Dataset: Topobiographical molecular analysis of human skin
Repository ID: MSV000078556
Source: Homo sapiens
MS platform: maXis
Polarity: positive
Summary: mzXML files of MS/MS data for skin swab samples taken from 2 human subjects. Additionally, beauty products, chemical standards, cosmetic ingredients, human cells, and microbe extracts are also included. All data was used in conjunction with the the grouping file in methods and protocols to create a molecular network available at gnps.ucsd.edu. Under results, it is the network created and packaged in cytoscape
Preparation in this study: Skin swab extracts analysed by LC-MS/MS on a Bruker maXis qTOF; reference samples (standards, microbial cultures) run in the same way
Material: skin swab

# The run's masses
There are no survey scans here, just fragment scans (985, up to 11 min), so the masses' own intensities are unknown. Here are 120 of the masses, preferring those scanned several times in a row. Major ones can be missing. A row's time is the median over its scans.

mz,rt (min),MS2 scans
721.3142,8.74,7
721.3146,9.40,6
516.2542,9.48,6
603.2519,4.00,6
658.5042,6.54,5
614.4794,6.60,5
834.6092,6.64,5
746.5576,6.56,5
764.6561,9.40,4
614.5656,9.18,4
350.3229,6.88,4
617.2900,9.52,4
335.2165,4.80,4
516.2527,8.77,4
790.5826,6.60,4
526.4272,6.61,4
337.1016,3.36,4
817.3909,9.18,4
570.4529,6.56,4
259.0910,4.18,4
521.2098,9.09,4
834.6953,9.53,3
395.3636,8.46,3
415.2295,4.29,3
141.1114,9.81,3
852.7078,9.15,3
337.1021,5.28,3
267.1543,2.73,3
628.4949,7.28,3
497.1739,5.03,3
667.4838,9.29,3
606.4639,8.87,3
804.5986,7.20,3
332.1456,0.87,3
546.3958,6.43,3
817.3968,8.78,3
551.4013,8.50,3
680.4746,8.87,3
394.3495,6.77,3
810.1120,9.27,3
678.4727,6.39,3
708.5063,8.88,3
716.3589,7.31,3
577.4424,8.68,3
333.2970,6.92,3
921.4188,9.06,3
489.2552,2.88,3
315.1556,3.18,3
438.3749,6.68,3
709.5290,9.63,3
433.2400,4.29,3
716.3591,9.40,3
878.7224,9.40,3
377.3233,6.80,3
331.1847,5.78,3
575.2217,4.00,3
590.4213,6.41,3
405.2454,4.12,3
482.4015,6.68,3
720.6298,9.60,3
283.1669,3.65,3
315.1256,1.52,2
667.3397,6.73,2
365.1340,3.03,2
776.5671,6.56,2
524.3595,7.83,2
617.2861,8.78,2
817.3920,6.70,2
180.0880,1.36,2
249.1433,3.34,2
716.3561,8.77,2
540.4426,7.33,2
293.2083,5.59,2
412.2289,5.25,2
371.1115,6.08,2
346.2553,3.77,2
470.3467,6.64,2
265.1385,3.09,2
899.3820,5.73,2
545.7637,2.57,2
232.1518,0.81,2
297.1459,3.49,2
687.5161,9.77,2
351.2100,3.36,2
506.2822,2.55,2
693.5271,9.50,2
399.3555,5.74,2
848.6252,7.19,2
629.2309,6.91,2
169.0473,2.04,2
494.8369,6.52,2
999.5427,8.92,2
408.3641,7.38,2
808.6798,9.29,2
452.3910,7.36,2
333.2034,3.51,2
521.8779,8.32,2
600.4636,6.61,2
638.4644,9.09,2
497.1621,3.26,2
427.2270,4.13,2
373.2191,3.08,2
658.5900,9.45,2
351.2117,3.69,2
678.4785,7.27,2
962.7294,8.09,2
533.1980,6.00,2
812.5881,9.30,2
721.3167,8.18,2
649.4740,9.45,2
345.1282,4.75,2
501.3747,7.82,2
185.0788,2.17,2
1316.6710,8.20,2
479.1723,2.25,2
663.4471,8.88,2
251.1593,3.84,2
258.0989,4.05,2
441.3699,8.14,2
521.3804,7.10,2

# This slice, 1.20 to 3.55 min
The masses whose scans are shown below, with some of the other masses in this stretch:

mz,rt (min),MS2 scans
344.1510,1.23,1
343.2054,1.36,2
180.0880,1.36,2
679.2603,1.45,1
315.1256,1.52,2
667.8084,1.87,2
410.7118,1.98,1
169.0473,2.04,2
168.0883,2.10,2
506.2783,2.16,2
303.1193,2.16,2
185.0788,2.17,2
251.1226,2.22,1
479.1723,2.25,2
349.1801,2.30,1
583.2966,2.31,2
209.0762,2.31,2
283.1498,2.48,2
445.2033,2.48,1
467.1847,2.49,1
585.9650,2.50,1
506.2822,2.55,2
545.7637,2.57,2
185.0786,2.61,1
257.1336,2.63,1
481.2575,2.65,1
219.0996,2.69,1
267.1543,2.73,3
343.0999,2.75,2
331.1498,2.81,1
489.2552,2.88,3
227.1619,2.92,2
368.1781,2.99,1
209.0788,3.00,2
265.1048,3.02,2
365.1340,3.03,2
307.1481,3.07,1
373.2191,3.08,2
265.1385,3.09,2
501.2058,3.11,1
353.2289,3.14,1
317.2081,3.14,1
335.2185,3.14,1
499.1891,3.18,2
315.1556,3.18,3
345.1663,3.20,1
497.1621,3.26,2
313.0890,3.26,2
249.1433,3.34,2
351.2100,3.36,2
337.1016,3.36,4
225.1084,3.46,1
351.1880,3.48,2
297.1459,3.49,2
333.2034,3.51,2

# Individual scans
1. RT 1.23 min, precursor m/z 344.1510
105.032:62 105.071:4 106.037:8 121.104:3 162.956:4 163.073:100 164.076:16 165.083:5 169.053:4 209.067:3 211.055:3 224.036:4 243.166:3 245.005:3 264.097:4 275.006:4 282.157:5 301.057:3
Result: Ion formula probably C19H22NO5+. A better scan would help confirm this.
Annotated peaks:
  105.032: C7H5O+
  163.073: C10H11O2+

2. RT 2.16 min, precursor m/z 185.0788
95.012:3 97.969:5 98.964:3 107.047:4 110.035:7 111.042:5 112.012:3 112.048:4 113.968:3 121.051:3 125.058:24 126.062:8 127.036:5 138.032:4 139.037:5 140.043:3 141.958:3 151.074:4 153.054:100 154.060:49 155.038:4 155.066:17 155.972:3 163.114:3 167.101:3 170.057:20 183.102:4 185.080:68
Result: Likely 3,4,5-Trimethoxyphenol, COc1cc(O)cc(OC)c1OC or a close isomer (C9H12O4, [M+H]+).
Possible structures for C9H12O4 [M+H]+ (probability):
  3,4,5-Trimethoxyphenol, COc1cc(O)cc(OC)c1OC (33%)
  2,4,5-trimethoxyphenol, COc1cc(OC)c(OC)cc1O (15%)
  2,3,5-trimethoxyphenol, COc1cc(O)c(OC)c(OC)c1 (4%)
  2,4,6-Trimethoxyphenol, COc1cc(OC)c(O)c(OC)c1 (4%)
  not listed (44%)
Annotated peaks:
  111.042: C6H7O2+ (C3H6O2 lost)
  125.058: C7H9O2+ (C2H4O2 lost)
  127.036: C6H7O3+ (C3H6O lost)
  139.037: C7H7O3+ (C2H6O lost)
  153.054: C8H9O3+ (CH4O lost)
  185.080: precursor

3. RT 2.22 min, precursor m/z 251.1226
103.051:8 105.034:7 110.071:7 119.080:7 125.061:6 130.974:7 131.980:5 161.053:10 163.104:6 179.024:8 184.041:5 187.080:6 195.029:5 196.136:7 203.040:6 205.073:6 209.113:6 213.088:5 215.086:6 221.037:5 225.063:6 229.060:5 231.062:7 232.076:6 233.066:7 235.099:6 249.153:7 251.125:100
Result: Ion formula probably C12H20NaO4+. A better scan would help confirm this.

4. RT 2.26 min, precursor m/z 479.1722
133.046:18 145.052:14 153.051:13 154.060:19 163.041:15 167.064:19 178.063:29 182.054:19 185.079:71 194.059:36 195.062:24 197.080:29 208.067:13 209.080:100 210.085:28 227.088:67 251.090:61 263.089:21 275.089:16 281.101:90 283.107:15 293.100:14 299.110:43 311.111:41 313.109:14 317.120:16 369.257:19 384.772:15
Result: Likely Kelampayoside A, COc1cc(OC2OC(COC3OCC(O)(CO)C3O)C(O)C(O)C2O)cc(OC)c1OC or a close isomer (C20H30O13, [M+H]+). Likely class: Organooxygen compounds.
Possible structures for C20H30O13 [M+H]+ (probability):
  Kelampayoside A, COc1cc(OC2OC(COC3OCC(O)(CO)C3O)C(O)C(O)C2O)cc(OC)c1OC (23%)
  COc1cc(OC2OC(COC3OCC(O)C(O)C3O)C(O)C(O)C2O)cc(OC)c1OC (3%)
  not listed (74%)
Annotated peaks:
  185.079: C9H13O4+
  195.062: C10H11O4+
  197.080: C10H13O4+
  209.080: C11H13O4+
  227.088: C11H15O5+
  251.090: C13H15O5+
  263.089: C14H15O5+
  281.101: C14H17O6+
  299.110: C14H19O7+
  311.111: C15H19O7+
  317.120: C14H21O8+

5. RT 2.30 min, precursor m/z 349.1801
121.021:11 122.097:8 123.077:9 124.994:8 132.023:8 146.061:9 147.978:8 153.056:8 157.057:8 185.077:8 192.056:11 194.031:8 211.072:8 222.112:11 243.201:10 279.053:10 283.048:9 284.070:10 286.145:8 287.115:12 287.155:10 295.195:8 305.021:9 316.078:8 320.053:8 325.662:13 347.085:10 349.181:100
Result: Ion formula probably C14H30NaO8+. Another ion of the same compound would help confirm this.

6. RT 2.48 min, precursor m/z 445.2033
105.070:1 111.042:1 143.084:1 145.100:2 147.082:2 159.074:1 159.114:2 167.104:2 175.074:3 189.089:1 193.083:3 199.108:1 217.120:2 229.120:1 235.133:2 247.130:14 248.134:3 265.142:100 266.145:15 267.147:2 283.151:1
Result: Likely dihydrophaseic acid 4-O-glucoside, CC(C=CC1(O)C2(C)COC1(C)CC(OC1OC(CO)C(O)C(O)C1O)C2)=CC(=O)O or a close isomer (C21H32O10, [M+H]+). Likely class: Prenol lipids.
Annotated peaks:
  247.130: C15H19O3+
  265.142: C15H21O4+

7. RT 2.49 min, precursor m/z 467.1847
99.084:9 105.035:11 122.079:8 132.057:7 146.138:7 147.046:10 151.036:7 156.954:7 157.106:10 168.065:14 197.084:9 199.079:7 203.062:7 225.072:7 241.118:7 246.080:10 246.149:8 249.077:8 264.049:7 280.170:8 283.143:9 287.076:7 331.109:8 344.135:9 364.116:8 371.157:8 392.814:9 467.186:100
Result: Appears at about the same time as scan 6, and the two masses fit one molecule, C21H32O10, as [M+H]+ there and [M+Na]+ here. The ion is then C21H32NaO10+.

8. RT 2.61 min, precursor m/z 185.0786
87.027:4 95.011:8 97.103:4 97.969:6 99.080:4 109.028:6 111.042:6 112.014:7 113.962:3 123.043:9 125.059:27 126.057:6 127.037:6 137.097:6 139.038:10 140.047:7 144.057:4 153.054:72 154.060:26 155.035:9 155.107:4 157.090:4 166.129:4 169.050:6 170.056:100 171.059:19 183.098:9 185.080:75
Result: Ion formula probably C9H13O4+. A better scan would help confirm this.
Possible structures for C9H12O4 [M+H]+ (probability):
  3,4,5-Trimethoxyphenol, COc1cc(O)cc(OC)c1OC (12%)
  ubiquinol-0, COc1c(O)cc(C)c(O)c1OC (5%)
  not listed (83%)
Annotated peaks:
  95.011: C5H3O2+ (C4H10O2 lost)
  109.028: C6H5O2+ (C3H8O2 lost)
  111.042: C6H7O2+ (C3H6O2 lost)
  123.043: C7H7O2+ (C2H6O2 lost)
  125.059: C7H9O2+ (C2H4O2 lost)
  127.037: C6H7O3+ (C3H6O lost)
  139.038: C7H7O3+ (C2H6O lost)
  153.054: C8H9O3+ (CH4O lost)
  169.050: C8H9O4+ (CH4 lost)
  185.080: precursor

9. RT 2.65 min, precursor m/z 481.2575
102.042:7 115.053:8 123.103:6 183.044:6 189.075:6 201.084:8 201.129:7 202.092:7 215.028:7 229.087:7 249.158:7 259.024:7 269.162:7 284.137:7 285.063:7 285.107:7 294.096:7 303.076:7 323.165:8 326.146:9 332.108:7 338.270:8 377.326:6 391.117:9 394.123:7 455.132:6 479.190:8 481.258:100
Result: Ion formula probably C20H42NaO11+. Another ion of the same compound would help confirm this.

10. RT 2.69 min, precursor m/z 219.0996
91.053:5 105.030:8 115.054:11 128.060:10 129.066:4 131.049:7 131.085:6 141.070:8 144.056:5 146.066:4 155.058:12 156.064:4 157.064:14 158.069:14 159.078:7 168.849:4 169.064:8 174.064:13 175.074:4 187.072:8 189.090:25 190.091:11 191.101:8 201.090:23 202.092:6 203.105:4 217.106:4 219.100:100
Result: Ion formula probably C13H15O3+. A better scan would help confirm this.
Annotated peaks:
  91.053: C7H7+
  115.054: C9H7+
  131.049: C9H7O+ (C4H8O2 lost)
  131.085: C10H11+ (C3H4O3 lost)
  141.070: C11H9+ (C2H6O3 lost)
  157.064: C11H9O+ (C2H6O2 lost)
  159.078: C11H11O+ (C2H4O2 lost)
  169.064: C12H9O+
  175.074: C11H11O2+ (C2H4O lost)
  187.072: C12H11O2+ (CH4O lost)
  189.090: C12H13O2+ (CH2O lost)
  201.090: C13H13O2+ (H2O lost)
  219.100: precursor

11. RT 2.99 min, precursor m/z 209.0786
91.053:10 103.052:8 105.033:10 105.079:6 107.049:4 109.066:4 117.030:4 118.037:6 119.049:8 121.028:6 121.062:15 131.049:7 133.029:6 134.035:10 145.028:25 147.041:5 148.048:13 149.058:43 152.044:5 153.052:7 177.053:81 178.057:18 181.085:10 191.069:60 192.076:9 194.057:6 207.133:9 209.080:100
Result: Likely formula C11H12O4 ([M+H]+, ion C11H13O4+). A better scan would help confirm this.
Possible structures for C11H12O4 [M+H]+ (probability):
  Sinapaldehyde, COc1cc(C=CC=O)cc(OC)c1O (25%)
  Methyl ferulate, COC(=O)C=Cc1ccc(O)c(OC)c1 (3%)
  not listed (72%)
Annotated peaks:
  91.053: C7H7+
  103.052: C8H7+
  105.033: C7H5O+
  107.049: C7H7O+
  109.066: C7H9O+
  119.049: C8H7O+ (C3H6O3 lost)
  121.028: C7H5O2+ (C4H8O2 lost)
  131.049: C9H7O+ (C2H6O3 lost)
  133.029: C8H5O2+ (C3H8O2 lost)
  145.028: C9H5O2+
  149.058: C9H9O2+ (C2H4O2 lost)
  153.052: C8H9O3+ (C3H4O lost)
  177.053: C10H9O3+ (CH4O lost)
  181.085: C10H13O3+ (CO lost)
  191.069: C11H11O3+ (H2O lost)
  209.080: precursor

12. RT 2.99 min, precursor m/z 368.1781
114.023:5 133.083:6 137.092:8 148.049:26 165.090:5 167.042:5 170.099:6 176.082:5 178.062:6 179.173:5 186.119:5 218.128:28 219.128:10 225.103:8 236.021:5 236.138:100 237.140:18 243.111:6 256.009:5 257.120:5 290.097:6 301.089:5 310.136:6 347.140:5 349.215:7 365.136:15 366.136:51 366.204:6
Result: Likely formula C17H25N3O6 ([M+H]+, ion C17H26N3O6+). A better scan would help confirm this.
Possible structures for C17H25N3O6 [M+H]+ (probability):
  CCCCCC(O)c1cnc2ccn(C3OC(CO)C(O)C3O)c(=O)n12 (in silico) (12%)
  not listed (88%)
Annotated peaks:
  137.092: C4H13N2O3+
  148.049: C7H6N3O+
  165.090: C10H13O2+
  167.042: C7H7N2O3+
  176.082: C9H10N3O+
  218.128: C12H16N3O+
  225.103: C14H13N2O+
  236.138: C12H18N3O2+
  243.111: C14H15N2O2+
  310.136: C14H20N3O5+ (C3H6O lost)

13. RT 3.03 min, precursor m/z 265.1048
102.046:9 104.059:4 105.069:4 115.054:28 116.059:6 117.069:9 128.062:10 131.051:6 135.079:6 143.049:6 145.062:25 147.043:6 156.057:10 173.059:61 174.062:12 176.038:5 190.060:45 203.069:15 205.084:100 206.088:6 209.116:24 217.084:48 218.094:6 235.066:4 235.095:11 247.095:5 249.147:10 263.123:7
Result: Ion formula C14H17O5+; adduct and structure open.
Annotated peaks:
  105.069: C8H9+
  115.054: C9H7+
  117.069: C9H9+
  135.079: C9H11O+
  143.049: C10H7O+
  145.062: C10H9O+
  147.043: C9H7O2+
  173.059: C11H9O2+ (C3H8O3 lost)
  203.069: C12H11O3+ (C2H6O2 lost)
  205.084: C12H13O3+ (C2H4O2 lost)
  209.116: C12H17O3+ (C2O2 lost)
  217.084: C13H13O3+ (CH4O2 lost)
  235.095: C13H15O4+ (CH2O lost)
  247.095: C14H15O4+ (H2O lost)

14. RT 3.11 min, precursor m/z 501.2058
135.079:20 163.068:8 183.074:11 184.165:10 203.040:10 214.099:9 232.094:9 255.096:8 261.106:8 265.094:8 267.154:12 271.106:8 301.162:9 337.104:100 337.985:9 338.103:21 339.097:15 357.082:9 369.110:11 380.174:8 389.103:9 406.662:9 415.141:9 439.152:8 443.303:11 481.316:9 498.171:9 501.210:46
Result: Ion formula probably C25H34NaO9+. Another ion of the same compound would help confirm this.
Annotated peaks:
  255.096: C14H16NaO3+
  261.106: C13H18NaO4+
  337.104: C18H18NaO5+
  501.210: precursor

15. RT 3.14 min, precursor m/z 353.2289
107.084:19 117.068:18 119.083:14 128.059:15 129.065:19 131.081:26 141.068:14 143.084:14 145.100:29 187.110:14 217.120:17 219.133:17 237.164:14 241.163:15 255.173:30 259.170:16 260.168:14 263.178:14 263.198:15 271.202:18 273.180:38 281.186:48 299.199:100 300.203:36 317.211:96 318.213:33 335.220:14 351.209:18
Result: Ion formula C20H33O5+; adduct and structure open.
Annotated peaks:
  107.084: C8H11+
  117.068: C9H9+
  119.083: C9H11+
  141.068: C11H9+
  143.084: C11H11+
  145.100: C11H13+
  187.110: C13H15O+
  237.164: C18H21+
  255.173: C18H23O+
  259.170: C17H23O2+
  263.178: C20H23+
  263.198: C17H27O2+ (C3H6O3 lost)
  271.202: C19H27O+
  273.180: C18H25O2+
  281.186: C20H25O+
  299.199: C20H27O2+ (3 H2O lost)
  317.211: C20H29O3+ (2 H2O lost)
  335.220: C20H31O4+ (H2O lost)

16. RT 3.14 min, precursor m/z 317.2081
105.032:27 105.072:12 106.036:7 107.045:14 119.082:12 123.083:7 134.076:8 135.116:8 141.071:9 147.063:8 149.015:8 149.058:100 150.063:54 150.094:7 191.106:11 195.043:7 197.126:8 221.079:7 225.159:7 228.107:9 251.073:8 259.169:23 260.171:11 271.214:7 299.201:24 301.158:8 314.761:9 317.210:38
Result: Ion formula probably C20H29O3+. A better scan would help confirm this.
Possible structures for C20H28O3 [M+H]+ (probability):
  CC(C)c1cc(C=O)c(C2(C)CCCC(C)(C)C2C=O)cc1O (24%)
  not listed (76%)
Annotated peaks:
  105.032: C7H5O+
  135.116: C10H15+
  141.071: C11H9+
  149.058: C9H9O2+
  191.106: C12H15O2+
  259.169: C17H23O2+ (C3H6O lost)
  299.201: C20H27O2+ (H2O lost)
  317.210: precursor

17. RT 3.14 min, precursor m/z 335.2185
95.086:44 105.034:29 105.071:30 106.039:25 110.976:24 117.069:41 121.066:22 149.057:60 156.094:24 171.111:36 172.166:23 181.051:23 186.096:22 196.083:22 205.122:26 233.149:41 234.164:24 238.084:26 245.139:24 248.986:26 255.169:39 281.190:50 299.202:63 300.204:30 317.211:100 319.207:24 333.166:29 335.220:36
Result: Ion formula probably C20H31O4+.

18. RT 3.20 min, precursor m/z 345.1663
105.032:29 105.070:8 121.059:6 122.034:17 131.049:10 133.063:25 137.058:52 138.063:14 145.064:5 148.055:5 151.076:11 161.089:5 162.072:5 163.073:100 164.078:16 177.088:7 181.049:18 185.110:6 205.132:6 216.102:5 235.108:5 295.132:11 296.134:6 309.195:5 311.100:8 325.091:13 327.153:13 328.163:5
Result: Ion formula C20H25O5+; adduct and structure open.
Possible structures (probability):
  Secoisolariciresinol, COc1cc(CC(CO)C(CO)Cc2ccc(O)c(OC)c2)ccc1O as [M+H-H2O]+ (26%)
  3,4-Divanillyltetrahydrofuran, COc1cc(CC2COCC2Cc2ccc(O)c(OC)c2)ccc1O as [M+H]+ (5%)
  not listed (69%)
Annotated peaks:
  105.032: C7H5O+
  105.070: C8H9+
  131.049: C9H7O+
  133.063: C9H9O+
  137.058: C8H9O2+
  145.064: C10H9O+
  151.076: C9H11O2+
  163.073: C10H11O2+
  181.049: C9H9O4+
  235.108: C17H15O+
  295.132: C19H19O3+

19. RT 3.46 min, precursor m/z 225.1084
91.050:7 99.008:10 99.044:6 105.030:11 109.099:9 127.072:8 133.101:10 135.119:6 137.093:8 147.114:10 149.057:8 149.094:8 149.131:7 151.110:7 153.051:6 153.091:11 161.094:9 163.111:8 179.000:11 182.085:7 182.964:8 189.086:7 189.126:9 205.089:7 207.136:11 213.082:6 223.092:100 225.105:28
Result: Ion formula probably C10H18NaO4+. Another ion of the same compound would help confirm this.

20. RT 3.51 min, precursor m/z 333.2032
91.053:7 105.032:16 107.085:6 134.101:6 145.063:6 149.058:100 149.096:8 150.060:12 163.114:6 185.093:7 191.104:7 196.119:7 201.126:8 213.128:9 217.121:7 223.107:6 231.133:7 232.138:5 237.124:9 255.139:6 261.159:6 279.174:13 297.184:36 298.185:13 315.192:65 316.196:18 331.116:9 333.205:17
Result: Ion formula probably C20H29O4+.
Annotated peaks:
  91.053: C7H7+
  105.032: C7H5O+
  107.085: C8H11+
  145.063: C10H9O+
  149.058: C9H9O2+
  149.096: C10H13O+
  185.093: C13H13O+
  191.104: C12H15O2+
  201.126: C14H17O+
  213.128: C15H17O+
  217.121: C14H17O2+
  237.124: C17H17O+
  255.139: C17H19O2+
  279.174: C20H23O+ (3 H2O lost)
  297.184: C20H25O2+ (2 H2O lost)
  315.192: C20H27O3+ (H2O lost)
  333.205: precursor

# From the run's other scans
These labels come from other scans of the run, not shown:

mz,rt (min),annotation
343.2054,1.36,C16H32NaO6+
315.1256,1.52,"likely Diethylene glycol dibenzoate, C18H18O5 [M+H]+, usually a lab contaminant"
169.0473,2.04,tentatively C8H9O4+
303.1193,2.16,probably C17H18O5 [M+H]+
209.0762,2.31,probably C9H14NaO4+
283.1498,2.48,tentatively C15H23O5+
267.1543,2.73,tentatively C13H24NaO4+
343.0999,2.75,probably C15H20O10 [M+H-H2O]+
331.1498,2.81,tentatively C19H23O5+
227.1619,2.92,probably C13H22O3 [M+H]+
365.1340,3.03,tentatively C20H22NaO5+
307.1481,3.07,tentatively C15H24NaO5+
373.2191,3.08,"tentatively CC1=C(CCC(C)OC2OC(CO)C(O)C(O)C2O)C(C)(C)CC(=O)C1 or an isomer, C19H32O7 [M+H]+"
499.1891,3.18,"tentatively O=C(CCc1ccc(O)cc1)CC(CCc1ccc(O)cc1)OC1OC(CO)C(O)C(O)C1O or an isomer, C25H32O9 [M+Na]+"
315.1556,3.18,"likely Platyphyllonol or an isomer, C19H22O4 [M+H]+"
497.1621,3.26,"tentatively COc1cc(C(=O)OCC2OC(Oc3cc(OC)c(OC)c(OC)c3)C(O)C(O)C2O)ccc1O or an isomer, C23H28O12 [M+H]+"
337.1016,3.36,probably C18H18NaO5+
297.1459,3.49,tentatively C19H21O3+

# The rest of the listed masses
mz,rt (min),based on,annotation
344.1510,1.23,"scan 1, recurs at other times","tentatively C19H22NO5+ (perhaps background, or a peak's tail)"
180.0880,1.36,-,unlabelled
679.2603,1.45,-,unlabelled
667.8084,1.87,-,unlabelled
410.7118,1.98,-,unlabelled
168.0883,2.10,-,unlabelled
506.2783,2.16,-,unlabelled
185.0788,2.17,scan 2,"likely 3,4,5-Trimethoxyphenol or an isomer, C9H12O4 [M+H]+"
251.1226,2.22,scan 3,tentatively C12H20NaO4+
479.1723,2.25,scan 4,"likely Kelampayoside A or an isomer, C20H30O13 [M+H]+"
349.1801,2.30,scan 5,tentatively C14H30NaO8+
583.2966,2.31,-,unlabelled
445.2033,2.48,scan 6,"likely dihydrophaseic acid 4-O-glucoside or an isomer, C21H32O10 [M+H]+"
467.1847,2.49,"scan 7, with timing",probably [M+Na]+ of the molecule that gives 445.2033 (likely dihydrophaseic acid 4-O-glucoside or an isomer)
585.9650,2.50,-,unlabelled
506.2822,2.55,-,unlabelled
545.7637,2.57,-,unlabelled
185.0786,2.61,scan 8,tentatively C9H13O4+
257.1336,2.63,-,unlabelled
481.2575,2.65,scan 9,tentatively C20H42NaO11+
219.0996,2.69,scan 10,tentatively C13H15O3+
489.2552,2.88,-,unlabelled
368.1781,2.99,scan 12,probably C17H25N3O6 [M+H]+
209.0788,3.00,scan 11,probably C11H12O4 [M+H]+
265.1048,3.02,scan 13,C14H17O5+
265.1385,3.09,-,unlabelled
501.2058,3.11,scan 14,tentatively C25H34NaO9+
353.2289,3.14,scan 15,C20H33O5+
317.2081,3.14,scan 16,tentatively C20H29O3+
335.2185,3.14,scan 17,tentatively C20H31O4+
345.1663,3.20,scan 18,C20H25O5+
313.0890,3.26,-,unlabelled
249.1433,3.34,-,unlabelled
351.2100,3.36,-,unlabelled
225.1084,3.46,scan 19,tentatively C10H18NaO4+
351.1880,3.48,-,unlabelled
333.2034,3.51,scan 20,tentatively C20H29O4+

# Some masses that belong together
- At 2.48 min, 2 masses probably come from one molecule, likely dihydrophaseic acid 4-O-glucoside or an isomer (C21H32O10): 445.2033 [M+H]+ and 467.1847 [M+Na]+.